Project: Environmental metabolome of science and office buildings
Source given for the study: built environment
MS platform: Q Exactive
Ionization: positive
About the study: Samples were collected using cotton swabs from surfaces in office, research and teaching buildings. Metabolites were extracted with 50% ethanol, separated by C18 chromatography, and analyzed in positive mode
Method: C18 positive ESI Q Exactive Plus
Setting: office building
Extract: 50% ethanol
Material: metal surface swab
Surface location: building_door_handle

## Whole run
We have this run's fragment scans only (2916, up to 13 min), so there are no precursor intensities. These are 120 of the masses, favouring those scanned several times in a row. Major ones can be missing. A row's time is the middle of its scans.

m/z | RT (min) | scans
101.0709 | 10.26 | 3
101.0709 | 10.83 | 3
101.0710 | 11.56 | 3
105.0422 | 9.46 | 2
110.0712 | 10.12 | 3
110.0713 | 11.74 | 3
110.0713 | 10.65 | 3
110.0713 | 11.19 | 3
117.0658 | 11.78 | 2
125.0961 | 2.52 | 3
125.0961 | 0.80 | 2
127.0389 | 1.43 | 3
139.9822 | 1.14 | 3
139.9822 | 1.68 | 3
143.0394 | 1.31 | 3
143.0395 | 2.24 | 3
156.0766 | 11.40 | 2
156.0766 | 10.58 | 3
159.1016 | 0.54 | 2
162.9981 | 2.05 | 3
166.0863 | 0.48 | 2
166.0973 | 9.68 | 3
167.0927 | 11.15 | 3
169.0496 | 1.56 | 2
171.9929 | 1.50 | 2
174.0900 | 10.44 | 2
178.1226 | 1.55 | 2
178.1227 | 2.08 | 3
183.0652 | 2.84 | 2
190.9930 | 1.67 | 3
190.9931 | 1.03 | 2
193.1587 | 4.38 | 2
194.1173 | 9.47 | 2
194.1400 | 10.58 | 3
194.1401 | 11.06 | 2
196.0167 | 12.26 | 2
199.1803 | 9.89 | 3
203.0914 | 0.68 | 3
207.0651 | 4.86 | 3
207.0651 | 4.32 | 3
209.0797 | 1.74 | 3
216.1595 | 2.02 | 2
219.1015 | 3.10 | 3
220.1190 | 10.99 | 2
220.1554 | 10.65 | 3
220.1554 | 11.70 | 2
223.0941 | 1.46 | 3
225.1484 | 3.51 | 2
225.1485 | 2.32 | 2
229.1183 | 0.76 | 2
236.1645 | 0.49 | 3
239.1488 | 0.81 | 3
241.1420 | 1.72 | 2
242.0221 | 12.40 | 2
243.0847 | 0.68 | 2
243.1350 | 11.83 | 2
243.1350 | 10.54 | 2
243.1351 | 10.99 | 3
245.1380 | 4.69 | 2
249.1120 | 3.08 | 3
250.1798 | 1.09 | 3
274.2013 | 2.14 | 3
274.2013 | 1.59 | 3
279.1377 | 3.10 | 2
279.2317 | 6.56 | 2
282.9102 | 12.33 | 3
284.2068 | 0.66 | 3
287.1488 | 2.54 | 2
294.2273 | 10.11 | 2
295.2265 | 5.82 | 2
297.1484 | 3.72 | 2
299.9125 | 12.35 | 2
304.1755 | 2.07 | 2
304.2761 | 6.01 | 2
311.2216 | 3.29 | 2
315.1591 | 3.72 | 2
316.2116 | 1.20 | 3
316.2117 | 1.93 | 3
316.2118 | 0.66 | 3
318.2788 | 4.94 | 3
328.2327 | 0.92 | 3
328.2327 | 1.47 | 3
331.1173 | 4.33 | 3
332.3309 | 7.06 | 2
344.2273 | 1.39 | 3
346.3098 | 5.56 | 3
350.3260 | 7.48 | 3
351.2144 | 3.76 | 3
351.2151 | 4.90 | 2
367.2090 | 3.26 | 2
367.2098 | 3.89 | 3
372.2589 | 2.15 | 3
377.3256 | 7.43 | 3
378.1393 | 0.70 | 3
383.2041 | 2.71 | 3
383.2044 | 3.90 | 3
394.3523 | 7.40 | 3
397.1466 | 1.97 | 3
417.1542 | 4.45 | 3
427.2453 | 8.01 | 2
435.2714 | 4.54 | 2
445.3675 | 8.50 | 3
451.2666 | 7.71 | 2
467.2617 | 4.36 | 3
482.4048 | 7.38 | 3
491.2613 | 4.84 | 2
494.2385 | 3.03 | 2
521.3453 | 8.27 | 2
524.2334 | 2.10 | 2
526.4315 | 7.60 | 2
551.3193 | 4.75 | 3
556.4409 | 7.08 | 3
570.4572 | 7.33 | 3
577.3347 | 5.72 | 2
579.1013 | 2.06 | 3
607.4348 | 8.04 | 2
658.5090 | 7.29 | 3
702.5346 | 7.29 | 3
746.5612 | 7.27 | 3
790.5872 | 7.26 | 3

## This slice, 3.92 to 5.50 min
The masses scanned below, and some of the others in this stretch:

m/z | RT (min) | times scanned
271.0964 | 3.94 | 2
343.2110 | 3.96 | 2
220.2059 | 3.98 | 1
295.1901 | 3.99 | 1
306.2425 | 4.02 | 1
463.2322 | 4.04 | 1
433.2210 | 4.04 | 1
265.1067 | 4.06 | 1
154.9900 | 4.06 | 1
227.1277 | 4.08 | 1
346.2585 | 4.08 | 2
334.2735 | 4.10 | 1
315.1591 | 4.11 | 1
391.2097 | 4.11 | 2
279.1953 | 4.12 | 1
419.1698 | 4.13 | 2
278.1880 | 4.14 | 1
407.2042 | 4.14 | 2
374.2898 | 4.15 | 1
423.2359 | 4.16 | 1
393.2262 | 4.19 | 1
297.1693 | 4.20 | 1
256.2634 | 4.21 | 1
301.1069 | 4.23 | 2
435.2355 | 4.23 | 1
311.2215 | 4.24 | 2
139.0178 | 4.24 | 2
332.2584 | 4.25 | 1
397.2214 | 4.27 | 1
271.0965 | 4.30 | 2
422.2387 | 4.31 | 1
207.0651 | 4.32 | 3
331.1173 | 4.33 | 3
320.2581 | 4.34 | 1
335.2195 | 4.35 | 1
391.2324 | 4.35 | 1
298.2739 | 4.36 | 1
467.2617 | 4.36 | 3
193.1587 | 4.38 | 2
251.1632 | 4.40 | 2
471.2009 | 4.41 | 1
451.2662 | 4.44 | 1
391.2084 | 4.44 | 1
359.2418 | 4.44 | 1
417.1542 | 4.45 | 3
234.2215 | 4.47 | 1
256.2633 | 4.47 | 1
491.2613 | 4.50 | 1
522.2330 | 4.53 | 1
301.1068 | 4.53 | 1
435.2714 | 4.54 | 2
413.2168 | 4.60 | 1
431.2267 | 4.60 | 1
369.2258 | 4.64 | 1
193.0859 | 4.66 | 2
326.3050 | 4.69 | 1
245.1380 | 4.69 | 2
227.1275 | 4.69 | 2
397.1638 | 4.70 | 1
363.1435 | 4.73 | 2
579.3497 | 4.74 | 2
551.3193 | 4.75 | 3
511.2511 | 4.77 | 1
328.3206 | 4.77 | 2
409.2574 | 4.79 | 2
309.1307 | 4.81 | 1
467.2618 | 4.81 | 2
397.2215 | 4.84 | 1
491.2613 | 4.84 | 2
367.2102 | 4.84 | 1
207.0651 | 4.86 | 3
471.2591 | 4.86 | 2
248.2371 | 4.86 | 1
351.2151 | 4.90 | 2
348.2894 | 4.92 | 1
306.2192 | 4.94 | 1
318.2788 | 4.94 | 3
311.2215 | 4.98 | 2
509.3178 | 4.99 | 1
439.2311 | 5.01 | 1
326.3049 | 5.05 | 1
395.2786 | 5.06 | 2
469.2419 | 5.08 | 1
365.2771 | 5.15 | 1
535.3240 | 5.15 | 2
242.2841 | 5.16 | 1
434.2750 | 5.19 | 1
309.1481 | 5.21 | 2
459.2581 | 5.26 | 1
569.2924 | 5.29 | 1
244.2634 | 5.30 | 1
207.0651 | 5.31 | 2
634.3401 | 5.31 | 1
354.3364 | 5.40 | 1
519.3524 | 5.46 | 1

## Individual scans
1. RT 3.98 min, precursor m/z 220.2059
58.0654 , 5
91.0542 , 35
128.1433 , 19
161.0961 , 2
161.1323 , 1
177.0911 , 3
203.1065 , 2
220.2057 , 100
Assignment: Composition C15H26N+; not identified further. Likely class: Benzene and substituted derivatives.
Annotated peaks: 58.0654: C3H8N+ | 91.0542: C7H7+ | 128.1433: C8H18N+ | 161.1323: C12H17+ | 220.2057: C15H26N+ precursor

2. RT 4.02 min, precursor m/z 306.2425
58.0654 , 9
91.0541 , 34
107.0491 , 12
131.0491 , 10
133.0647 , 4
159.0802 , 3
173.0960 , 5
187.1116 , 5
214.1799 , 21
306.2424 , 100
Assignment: Likely formula C19H32NO2 ([M]+, ion C19H32NO2+).
Structure candidates for C19H32NO2 [M]+, most likely first: C[N+](C)(CCCCCCCCCC(=O)O)Cc1ccccc1 (in silico) (14%) | not listed (86%)
Annotated peaks: 58.0654: C3H8N+ | 91.0541: C7H7+ | 107.0491: C7H7O+ | 131.0491: C9H7O+ | 133.0647: C9H9O+ | 159.0802: C11H11O+ | 214.1799: C12H24NO2+ | 306.2424: C19H32NO2+ precursor

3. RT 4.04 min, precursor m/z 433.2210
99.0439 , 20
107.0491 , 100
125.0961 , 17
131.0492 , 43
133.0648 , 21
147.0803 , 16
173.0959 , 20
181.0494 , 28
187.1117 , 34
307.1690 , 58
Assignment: Formula candidates: C24H33O7+ 0.48. Low-mass fragments fit 107.0491 C7H7O+, 99.0439 C5H7O2+.

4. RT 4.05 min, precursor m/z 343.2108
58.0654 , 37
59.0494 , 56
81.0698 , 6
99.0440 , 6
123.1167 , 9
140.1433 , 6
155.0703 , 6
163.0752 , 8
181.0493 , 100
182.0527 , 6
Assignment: Likely formula C18H30O6 ([M+H]+, ion C18H31O6+). A better scan would help confirm this.
Annotated peaks: 59.0494: C3H7O+ | 81.0698: C6H9+ | 99.0440: C5H7O2+ | 123.1167: C9H15+ | 155.0703: C8H11O3+ | 163.0752: C10H11O2+ | 181.0493: C9H9O4+

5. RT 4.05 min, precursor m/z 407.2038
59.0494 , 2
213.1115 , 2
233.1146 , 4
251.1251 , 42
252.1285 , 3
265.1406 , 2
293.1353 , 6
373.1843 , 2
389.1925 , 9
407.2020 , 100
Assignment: Ion formula probably C20H32NaO7+. A better scan would help confirm this.
Annotated peaks: 59.0494: C3H7O+ | 213.1115: C11H17O4+ | 233.1146: C12H18NaO3+ | 251.1251: C12H20NaO4+ | 265.1406: C13H22NaO4+ | 293.1353: C14H22NaO5+ | 389.1925: C20H30NaO6+ | 407.2020: C20H32NaO7+ precursor

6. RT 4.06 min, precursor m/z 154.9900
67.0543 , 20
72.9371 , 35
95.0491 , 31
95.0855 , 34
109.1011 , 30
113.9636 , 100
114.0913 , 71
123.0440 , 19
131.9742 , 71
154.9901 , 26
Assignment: Probably not a sample metabolite as such: iron adduct ion, FeC4H7N2O+. A better scan would help confirm this.

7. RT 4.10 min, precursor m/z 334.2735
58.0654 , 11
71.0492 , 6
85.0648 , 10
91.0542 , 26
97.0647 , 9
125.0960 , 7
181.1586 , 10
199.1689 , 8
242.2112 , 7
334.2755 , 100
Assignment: Composition C21H36NO2+; not identified further. Likely class: Benzene and substituted derivatives.
Annotated peaks: 58.0654: C3H8N+ | 71.0492: C4H7O+ | 85.0648: C5H9O+ | 91.0542: C7H7+ | 97.0647: C6H9O+ | 181.1586: C12H21O+ | 199.1689: C12H23O2+ | 242.2112: C14H28NO2+ | 334.2755: C21H36NO2+ precursor

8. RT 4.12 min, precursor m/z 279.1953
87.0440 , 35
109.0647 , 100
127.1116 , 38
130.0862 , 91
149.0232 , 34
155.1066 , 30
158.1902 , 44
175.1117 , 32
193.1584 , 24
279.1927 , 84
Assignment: Likely formula C17H26O3 ([M+H]+, ion C17H27O3+).
Annotated peaks: 87.0440: C4H7O2+ | 109.0647: C7H9O+ | 127.1116: C8H15O+ | 155.1066: C9H15O2+ | 175.1117: C12H15O+ | 193.1584: C13H21O+ | 279.1927: C17H27O3+ precursor

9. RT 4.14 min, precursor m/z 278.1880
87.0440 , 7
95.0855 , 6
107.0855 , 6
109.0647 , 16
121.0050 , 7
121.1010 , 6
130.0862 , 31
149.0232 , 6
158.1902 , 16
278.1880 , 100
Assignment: Low-mass fragments fit 158.1902 C10H24N+, 130.0862 C6H12NO2+, 121.1010 C9H13+, 109.0647 C7H9O+, 107.0855 C8H11+, 95.0855 C7H11+, 87.0440 C4H7O2+.

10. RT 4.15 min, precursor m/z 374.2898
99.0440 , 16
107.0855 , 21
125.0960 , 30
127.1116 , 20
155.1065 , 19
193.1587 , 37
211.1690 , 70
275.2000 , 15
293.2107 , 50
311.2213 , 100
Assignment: Composition C20H40NO5+; not identified further. A better scan would help confirm this.
Annotated peaks: 99.0440: C5H7O2+ | 107.0855: C8H11+ | 127.1116: C8H15O+ | 155.1065: C9H15O2+ | 193.1587: C13H21O+ | 211.1690: C13H23O2+ | 275.2000: C18H27O2+ | 293.2107: C18H29O3+ | 311.2213: C18H31O4+

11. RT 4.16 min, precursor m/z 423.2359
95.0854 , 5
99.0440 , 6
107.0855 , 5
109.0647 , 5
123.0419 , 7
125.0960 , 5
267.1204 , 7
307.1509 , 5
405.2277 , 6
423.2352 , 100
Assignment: Ion formula probably C21H36NaO7+. A better scan would help confirm this.
Annotated peaks: 95.0854: C7H11+ | 99.0440: C5H7O2+ | 107.0855: C8H11+ | 109.0647: C7H9O+ | 123.0419: C5H8NaO2+ | 267.1204: C12H20NaO5+ | 307.1509: C15H24NaO5+ | 423.2352: C21H36NaO7+ precursor

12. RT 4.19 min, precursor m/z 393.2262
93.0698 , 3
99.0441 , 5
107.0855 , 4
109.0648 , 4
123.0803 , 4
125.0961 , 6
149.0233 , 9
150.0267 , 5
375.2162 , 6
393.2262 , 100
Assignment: Ion formula probably C22H33O6+.
Annotated peaks: 93.0698: C7H9+ | 99.0441: C5H7O2+ | 107.0855: C8H11+ | 109.0648: C7H9O+ | 123.0803: C8H11O+ | 149.0233: C8H5O3+ | 375.2162: C22H31O5+ | 393.2262: C22H33O6+ precursor

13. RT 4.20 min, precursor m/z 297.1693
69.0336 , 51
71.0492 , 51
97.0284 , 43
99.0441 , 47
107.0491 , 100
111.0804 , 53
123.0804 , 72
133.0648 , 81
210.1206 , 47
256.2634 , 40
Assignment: Composition C16H25O5+; not identified further.
Annotated peaks: 69.0336: C4H5O+ | 71.0492: C4H7O+ | 97.0284: C5H5O2+ | 99.0441: C5H7O2+ | 107.0491: C7H7O+ | 111.0804: C7H11O+ | 123.0804: C8H11O+ | 133.0648: C9H9O+

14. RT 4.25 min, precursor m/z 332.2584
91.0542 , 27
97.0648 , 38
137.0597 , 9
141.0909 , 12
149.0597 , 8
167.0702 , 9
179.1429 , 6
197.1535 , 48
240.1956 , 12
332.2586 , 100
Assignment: Composition C21H34NO2+; not identified further.
Annotated peaks: 91.0542: C7H7+ | 97.0648: C6H9O+ | 137.0597: C8H9O2+ | 141.0909: C8H13O2+ | 149.0597: C9H9O2+ | 179.1429: C12H19O+ | 197.1535: C12H21O2+ | 240.1956: C14H26NO2+ | 332.2586: C21H34NO2+ precursor

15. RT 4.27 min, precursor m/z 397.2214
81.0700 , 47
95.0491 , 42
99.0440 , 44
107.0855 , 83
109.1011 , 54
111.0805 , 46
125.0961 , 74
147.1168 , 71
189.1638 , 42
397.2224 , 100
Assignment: Ion formula probably C21H33O7+. A better scan would help confirm this.
Annotated peaks: 81.0700: C6H9+ | 95.0491: C6H7O+ | 99.0440: C5H7O2+ | 107.0855: C8H11+ | 109.1011: C8H13+ | 111.0805: C7H11O+ | 147.1168: C11H15+ | 189.1638: C14H21+ | 397.2224: C21H33O7+ precursor

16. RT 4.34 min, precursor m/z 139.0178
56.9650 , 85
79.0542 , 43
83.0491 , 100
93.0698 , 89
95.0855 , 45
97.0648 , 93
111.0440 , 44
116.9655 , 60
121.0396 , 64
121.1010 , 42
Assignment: Not annotated.

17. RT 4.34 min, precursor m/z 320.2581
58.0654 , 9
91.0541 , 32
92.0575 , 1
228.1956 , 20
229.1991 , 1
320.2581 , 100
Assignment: Likely formula C20H34NO2 ([M]+, ion C20H34NO2+). Likely class: Benzene and substituted derivatives.
Structure candidates for C20H34NO2 [M]+, most likely first: C[N+](C)(CCCCCCCCCCC(=O)O)Cc1ccccc1 (in silico) (17%) | not listed (83%)
Annotated peaks: 58.0654: C3H8N+ | 91.0541: C7H7+ | 228.1956: C13H26NO2+ | 320.2581: C20H34NO2+ precursor

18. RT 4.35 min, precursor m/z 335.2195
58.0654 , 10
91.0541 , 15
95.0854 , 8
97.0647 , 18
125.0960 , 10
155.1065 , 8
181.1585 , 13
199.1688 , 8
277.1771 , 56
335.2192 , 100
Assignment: Ion formula probably C18H32NaO4+. The call may need more than this one scan.
Annotated peaks: 91.0541: C7H7+ | 95.0854: C7H11+ | 97.0647: C6H9O+ | 155.1065: C9H15O2+ | 181.1585: C12H21O+ | 199.1688: C12H23O2+ | 277.1771: C15H26NaO3+ | 335.2192: C18H32NaO4+ precursor

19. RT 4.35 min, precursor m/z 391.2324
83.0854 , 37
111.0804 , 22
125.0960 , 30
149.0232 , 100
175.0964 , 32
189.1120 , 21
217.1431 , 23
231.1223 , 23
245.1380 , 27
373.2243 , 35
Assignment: Ion formula probably C19H35O8+.
Annotated peaks: 83.0854: C6H11+ | 111.0804: C7H11O+ | 149.0232: C8H5O3+ | 175.0964: C8H15O4+ | 189.1120: C9H17O4+ | 217.1431: C11H21O4+ | 231.1223: C11H19O5+ | 245.1380: C12H21O5+

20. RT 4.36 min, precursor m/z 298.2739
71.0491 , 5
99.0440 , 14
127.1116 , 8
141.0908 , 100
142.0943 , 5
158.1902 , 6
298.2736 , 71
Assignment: Composition C18H36NO2+; not identified further.
Annotated peaks: 71.0491: C4H7O+ | 99.0440: C5H7O2+ | 127.1116: C8H15O+ | 141.0908: C8H13O2+ | 158.1902: C10H24N+ | 298.2736: C18H36NO2+ precursor

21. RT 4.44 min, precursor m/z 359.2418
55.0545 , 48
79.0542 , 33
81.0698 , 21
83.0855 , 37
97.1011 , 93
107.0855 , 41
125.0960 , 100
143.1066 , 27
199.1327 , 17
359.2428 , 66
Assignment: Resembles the [M+H]+ spectrum of Bonactin (CCC(O)CC1CCC(C(C)C(=O)OC(C)CC2CCC(C(C)C(=O)O)O2)O1, m/z 401.2534); the precursor differs by -C2H2O. Likely C19H34O6, observed as [M+H]+. The link is tentative.
Annotated peaks: 55.0545: C4H7+ | 79.0542: C6H7+ | 81.0698: C6H9+ | 83.0855: C6H11+ | 97.1011: C7H13+ | 107.0855: C8H11+ | 143.1066: C8H15O2+ | 199.1327: C11H19O3+ | 359.2428: C19H35O6+ precursor

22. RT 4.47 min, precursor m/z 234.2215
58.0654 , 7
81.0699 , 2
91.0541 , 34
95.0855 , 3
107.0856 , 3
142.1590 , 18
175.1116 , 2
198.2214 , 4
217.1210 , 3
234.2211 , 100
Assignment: Composition C16H28N+; not identified further. Likely class: Benzene and substituted derivatives.
Structure candidates for C16H28N [M]+, most likely first: benzyl-heptyl-dimethylazanium, CCCCCCC[N+](C)(C)Cc1ccccc1 (10%) | not listed (90%)
Annotated peaks: 58.0654: C3H8N+ | 81.0699: C6H9+ | 91.0541: C7H7+ | 95.0855: C7H11+ | 107.0856: C8H11+ | 142.1590: C9H20N+ | 234.2211: C16H28N+ precursor

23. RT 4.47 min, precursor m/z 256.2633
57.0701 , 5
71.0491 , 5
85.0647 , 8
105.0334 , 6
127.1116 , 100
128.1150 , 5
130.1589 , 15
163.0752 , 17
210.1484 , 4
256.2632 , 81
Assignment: Likely formula C16H33NO ([M+H]+, ion C16H34NO+).
Annotated peaks: 57.0701: C4H9+ | 71.0491: C4H7O+ | 85.0647: C5H9O+ | 127.1116: C8H15O+ | 130.1589: C8H20N+ | 256.2632: C16H34NO+ precursor

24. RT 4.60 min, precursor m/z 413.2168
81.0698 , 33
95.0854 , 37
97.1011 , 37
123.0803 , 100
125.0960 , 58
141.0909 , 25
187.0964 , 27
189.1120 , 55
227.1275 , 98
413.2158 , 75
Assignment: Composition C21H33O8+; not identified further. Another ion of the same compound would help confirm this.
Annotated peaks: 81.0698: C6H9+ | 95.0854: C7H11+ | 97.1011: C7H13+ | 123.0803: C8H11O+ | 141.0909: C8H13O2+ | 187.0964: C9H15O4+ | 189.1120: C9H17O4+ | 227.1275: C12H19O4+ | 413.2158: C21H33O8+ precursor

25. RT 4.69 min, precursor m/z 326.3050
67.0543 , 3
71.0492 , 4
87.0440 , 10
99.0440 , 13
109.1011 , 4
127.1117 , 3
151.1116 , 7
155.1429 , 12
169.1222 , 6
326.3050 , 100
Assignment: Ion formula probably C20H40NO2+.
Annotated peaks: 67.0543: C5H7+ | 71.0492: C4H7O+ | 87.0440: C4H7O2+ | 99.0440: C5H7O2+ | 109.1011: C8H13+ | 127.1117: C8H15O+ | 151.1116: C10H15O+ | 155.1429: C10H19O+ | 169.1222: C10H17O2+ | 326.3050: C20H40NO2+ precursor

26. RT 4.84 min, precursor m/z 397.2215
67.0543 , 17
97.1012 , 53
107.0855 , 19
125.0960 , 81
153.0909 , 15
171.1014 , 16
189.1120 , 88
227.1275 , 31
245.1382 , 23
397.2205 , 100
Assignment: Ion formula probably C21H33O7+. Another ion of the same compound would help confirm this.
Annotated peaks: 67.0543: C5H7+ | 97.1012: C7H13+ | 107.0855: C8H11+ | 153.0909: C9H13O2+ | 171.1014: C9H15O3+ | 189.1120: C9H17O4+ | 227.1275: C12H19O4+ | 245.1382: C12H21O5+ | 397.2205: C21H33O7+ precursor

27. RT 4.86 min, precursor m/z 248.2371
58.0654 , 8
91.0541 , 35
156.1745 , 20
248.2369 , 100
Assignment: Composition C17H30N+; not identified further. Likely class: Benzene and substituted derivatives.
Annotated peaks: 58.0654: C3H8N+ | 91.0541: C7H7+ | 156.1745: C10H22N+ | 248.2369: C17H30N+ precursor

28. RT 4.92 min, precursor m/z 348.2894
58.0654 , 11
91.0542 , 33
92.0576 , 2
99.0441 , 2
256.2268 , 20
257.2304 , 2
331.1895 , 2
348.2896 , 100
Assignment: Likely formula C22H38NO2 ([M]+, ion C22H38NO2+).
Structure candidates for C22H38NO2 [M]+, most likely first: C[N+](C)(CCCCCCCCCCCCC(=O)O)Cc1ccccc1 (in silico) (19%) | not listed (81%)
Annotated peaks: 58.0654: C3H8N+ | 91.0542: C7H7+ | 99.0441: C5H7O2+ | 256.2268: C15H30NO2+ | 348.2896: C22H38NO2+ precursor

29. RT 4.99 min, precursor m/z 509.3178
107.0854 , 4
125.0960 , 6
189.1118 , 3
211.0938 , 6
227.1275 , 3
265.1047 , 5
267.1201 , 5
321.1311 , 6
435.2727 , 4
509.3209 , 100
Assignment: Low-mass fragments fit 107.0854 C8H11+.

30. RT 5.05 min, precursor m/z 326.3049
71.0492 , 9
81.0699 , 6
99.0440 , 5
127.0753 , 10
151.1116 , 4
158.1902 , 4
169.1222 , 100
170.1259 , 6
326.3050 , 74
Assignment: Composition C20H40NO2+; not identified further.
Annotated peaks: 71.0492: C4H7O+ | 81.0699: C6H9+ | 99.0440: C5H7O2+ | 127.0753: C7H11O2+ | 151.1116: C10H15O+ | 158.1902: C10H24N+ | 169.1222: C10H17O2+ | 326.3050: C20H40NO2+ precursor

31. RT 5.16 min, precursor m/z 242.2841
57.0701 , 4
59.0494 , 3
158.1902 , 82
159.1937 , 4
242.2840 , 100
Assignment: Composition C16H36N+; not identified further. Likely class: Organonitrogen compounds.
Annotated peaks: 57.0701: C4H9+ | 158.1902: C10H24N+ | 242.2840: C16H36N+ precursor

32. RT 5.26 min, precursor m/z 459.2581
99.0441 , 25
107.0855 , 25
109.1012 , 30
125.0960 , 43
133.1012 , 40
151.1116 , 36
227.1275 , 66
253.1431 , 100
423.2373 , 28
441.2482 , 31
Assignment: Composition C23H39O9+; not identified further.
Annotated peaks: 99.0441: C5H7O2+ | 107.0855: C8H11+ | 109.1012: C8H13+ | 133.1012: C10H13+ | 151.1116: C10H15O+ | 227.1275: C12H19O4+ | 253.1431: C14H21O4+ | 423.2373: C23H35O7+ | 441.2482: C23H37O8+

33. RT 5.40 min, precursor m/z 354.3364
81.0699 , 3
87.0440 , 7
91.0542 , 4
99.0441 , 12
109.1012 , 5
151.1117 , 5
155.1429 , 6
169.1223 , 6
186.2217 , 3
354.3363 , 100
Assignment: Ion formula probably C22H44NO2+.
Annotated peaks: 81.0699: C6H9+ | 87.0440: C4H7O2+ | 91.0542: C7H7+ | 99.0441: C5H7O2+ | 109.1012: C8H13+ | 151.1117: C10H15O+ | 155.1429: C10H19O+ | 169.1223: C10H17O2+ | 186.2217: C12H28N+ | 354.3363: C22H44NO2+ precursor

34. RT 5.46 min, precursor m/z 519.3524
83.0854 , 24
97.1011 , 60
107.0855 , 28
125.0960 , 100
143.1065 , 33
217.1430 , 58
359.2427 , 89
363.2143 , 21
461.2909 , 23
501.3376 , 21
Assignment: Ion formula probably C27H51O9+.
Annotated peaks: 83.0854: C6H11+ | 97.1011: C7H13+ | 107.0855: C8H11+ | 143.1065: C8H15O2+ | 217.1430: C11H21O4+ | 359.2427: C19H35O6+

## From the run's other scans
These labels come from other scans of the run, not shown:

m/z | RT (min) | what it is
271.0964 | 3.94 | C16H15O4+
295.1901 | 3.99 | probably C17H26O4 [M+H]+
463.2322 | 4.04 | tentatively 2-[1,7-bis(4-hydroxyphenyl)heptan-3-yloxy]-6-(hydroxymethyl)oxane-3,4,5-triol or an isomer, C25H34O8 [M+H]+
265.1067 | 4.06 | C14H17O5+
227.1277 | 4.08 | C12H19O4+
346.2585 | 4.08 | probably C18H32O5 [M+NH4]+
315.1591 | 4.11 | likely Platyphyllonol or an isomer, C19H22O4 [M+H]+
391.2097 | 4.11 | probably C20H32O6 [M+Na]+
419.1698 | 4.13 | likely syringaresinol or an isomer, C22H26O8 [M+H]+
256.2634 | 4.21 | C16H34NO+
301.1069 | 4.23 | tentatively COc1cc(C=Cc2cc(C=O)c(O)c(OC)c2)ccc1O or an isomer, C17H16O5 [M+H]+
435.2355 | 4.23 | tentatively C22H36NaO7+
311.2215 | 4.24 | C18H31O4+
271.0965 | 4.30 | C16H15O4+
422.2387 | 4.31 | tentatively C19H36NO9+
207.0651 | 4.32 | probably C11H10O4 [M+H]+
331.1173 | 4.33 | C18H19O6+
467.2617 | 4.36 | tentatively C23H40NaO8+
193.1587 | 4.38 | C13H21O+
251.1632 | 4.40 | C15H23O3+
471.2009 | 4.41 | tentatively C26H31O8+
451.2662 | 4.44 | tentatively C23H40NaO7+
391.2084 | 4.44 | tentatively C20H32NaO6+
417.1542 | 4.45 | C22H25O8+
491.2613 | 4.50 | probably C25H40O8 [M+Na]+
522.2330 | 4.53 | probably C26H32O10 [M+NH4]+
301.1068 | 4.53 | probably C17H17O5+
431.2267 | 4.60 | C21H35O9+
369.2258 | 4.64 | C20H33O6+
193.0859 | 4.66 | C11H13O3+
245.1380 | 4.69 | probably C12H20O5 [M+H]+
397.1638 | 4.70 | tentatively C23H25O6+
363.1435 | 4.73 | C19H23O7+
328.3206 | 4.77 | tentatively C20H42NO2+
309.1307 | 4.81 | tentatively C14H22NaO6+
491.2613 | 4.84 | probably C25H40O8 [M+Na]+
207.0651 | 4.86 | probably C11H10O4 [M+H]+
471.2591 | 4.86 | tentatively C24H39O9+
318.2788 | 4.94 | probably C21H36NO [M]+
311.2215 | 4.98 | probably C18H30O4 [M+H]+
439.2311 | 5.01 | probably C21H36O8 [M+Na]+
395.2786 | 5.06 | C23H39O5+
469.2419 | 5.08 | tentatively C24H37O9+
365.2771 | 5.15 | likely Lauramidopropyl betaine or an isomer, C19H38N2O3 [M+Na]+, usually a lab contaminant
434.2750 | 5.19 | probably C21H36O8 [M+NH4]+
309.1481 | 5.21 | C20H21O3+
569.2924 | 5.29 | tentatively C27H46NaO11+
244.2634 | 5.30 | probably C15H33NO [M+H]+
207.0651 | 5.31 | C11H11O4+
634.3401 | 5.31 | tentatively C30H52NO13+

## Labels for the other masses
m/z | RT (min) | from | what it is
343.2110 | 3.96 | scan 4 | probably C18H30O6 [M+H]+
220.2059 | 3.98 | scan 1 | C15H26N+
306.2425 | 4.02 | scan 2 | probably C19H32NO2 [M]+
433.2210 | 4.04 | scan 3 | no label
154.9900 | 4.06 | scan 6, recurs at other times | probably an iron adduct ion (perhaps background, or a peak's tail)
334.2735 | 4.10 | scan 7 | C21H36NO2+
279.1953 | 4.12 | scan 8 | probably C17H26O3 [M+H]+
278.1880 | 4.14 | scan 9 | no label
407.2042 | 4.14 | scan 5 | tentatively C20H32NaO7+
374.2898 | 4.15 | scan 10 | probably C20H40NO5+
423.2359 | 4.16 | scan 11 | tentatively C21H36NaO7+
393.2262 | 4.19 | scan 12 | tentatively C22H33O6+
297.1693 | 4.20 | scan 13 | C16H25O5+
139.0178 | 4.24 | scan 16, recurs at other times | no label (perhaps background, or a peak's tail)
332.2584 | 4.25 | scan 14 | C21H34NO2+
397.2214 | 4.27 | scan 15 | tentatively C21H33O7+
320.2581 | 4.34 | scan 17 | probably C20H34NO2 [M]+
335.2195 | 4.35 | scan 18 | tentatively C18H32NaO4+
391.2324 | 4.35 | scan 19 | tentatively C19H35O8+
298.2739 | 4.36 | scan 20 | C18H36NO2+
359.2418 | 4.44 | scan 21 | probably C19H34O6 [M+H]+
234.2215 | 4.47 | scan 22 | C16H28N+
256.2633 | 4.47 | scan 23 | probably C16H33NO [M+H]+
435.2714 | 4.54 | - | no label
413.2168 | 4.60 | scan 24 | probably C21H33O8+
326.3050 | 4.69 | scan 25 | tentatively C20H40NO2+
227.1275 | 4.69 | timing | probably [M+H-H2O]+ of the molecule that gives 245.1380 (C12H20O5)
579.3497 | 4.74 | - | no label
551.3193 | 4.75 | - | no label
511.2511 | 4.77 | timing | probably [2M+Na]+ of the molecule that gives 245.1380 (C12H20O5)
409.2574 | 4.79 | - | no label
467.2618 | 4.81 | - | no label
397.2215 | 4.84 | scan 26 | tentatively C21H33O7+
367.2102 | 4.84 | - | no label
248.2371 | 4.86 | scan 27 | C17H30N+
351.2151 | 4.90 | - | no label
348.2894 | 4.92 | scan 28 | probably C22H38NO2 [M]+
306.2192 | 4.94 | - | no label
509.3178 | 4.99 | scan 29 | no label
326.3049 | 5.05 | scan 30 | C20H40NO2+
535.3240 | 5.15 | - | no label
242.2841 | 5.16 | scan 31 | C16H36N+
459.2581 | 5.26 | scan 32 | C23H39O9+
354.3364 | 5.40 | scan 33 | tentatively C22H44NO2+
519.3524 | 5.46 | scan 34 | tentatively C27H51O9+

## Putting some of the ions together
- At 4.69 min, 3 masses probably come from one molecule, C12H20O5: 245.1380 [M+H]+, 227.1275 [M+H-H2O]+ and 511.2511 [2M+Na]+.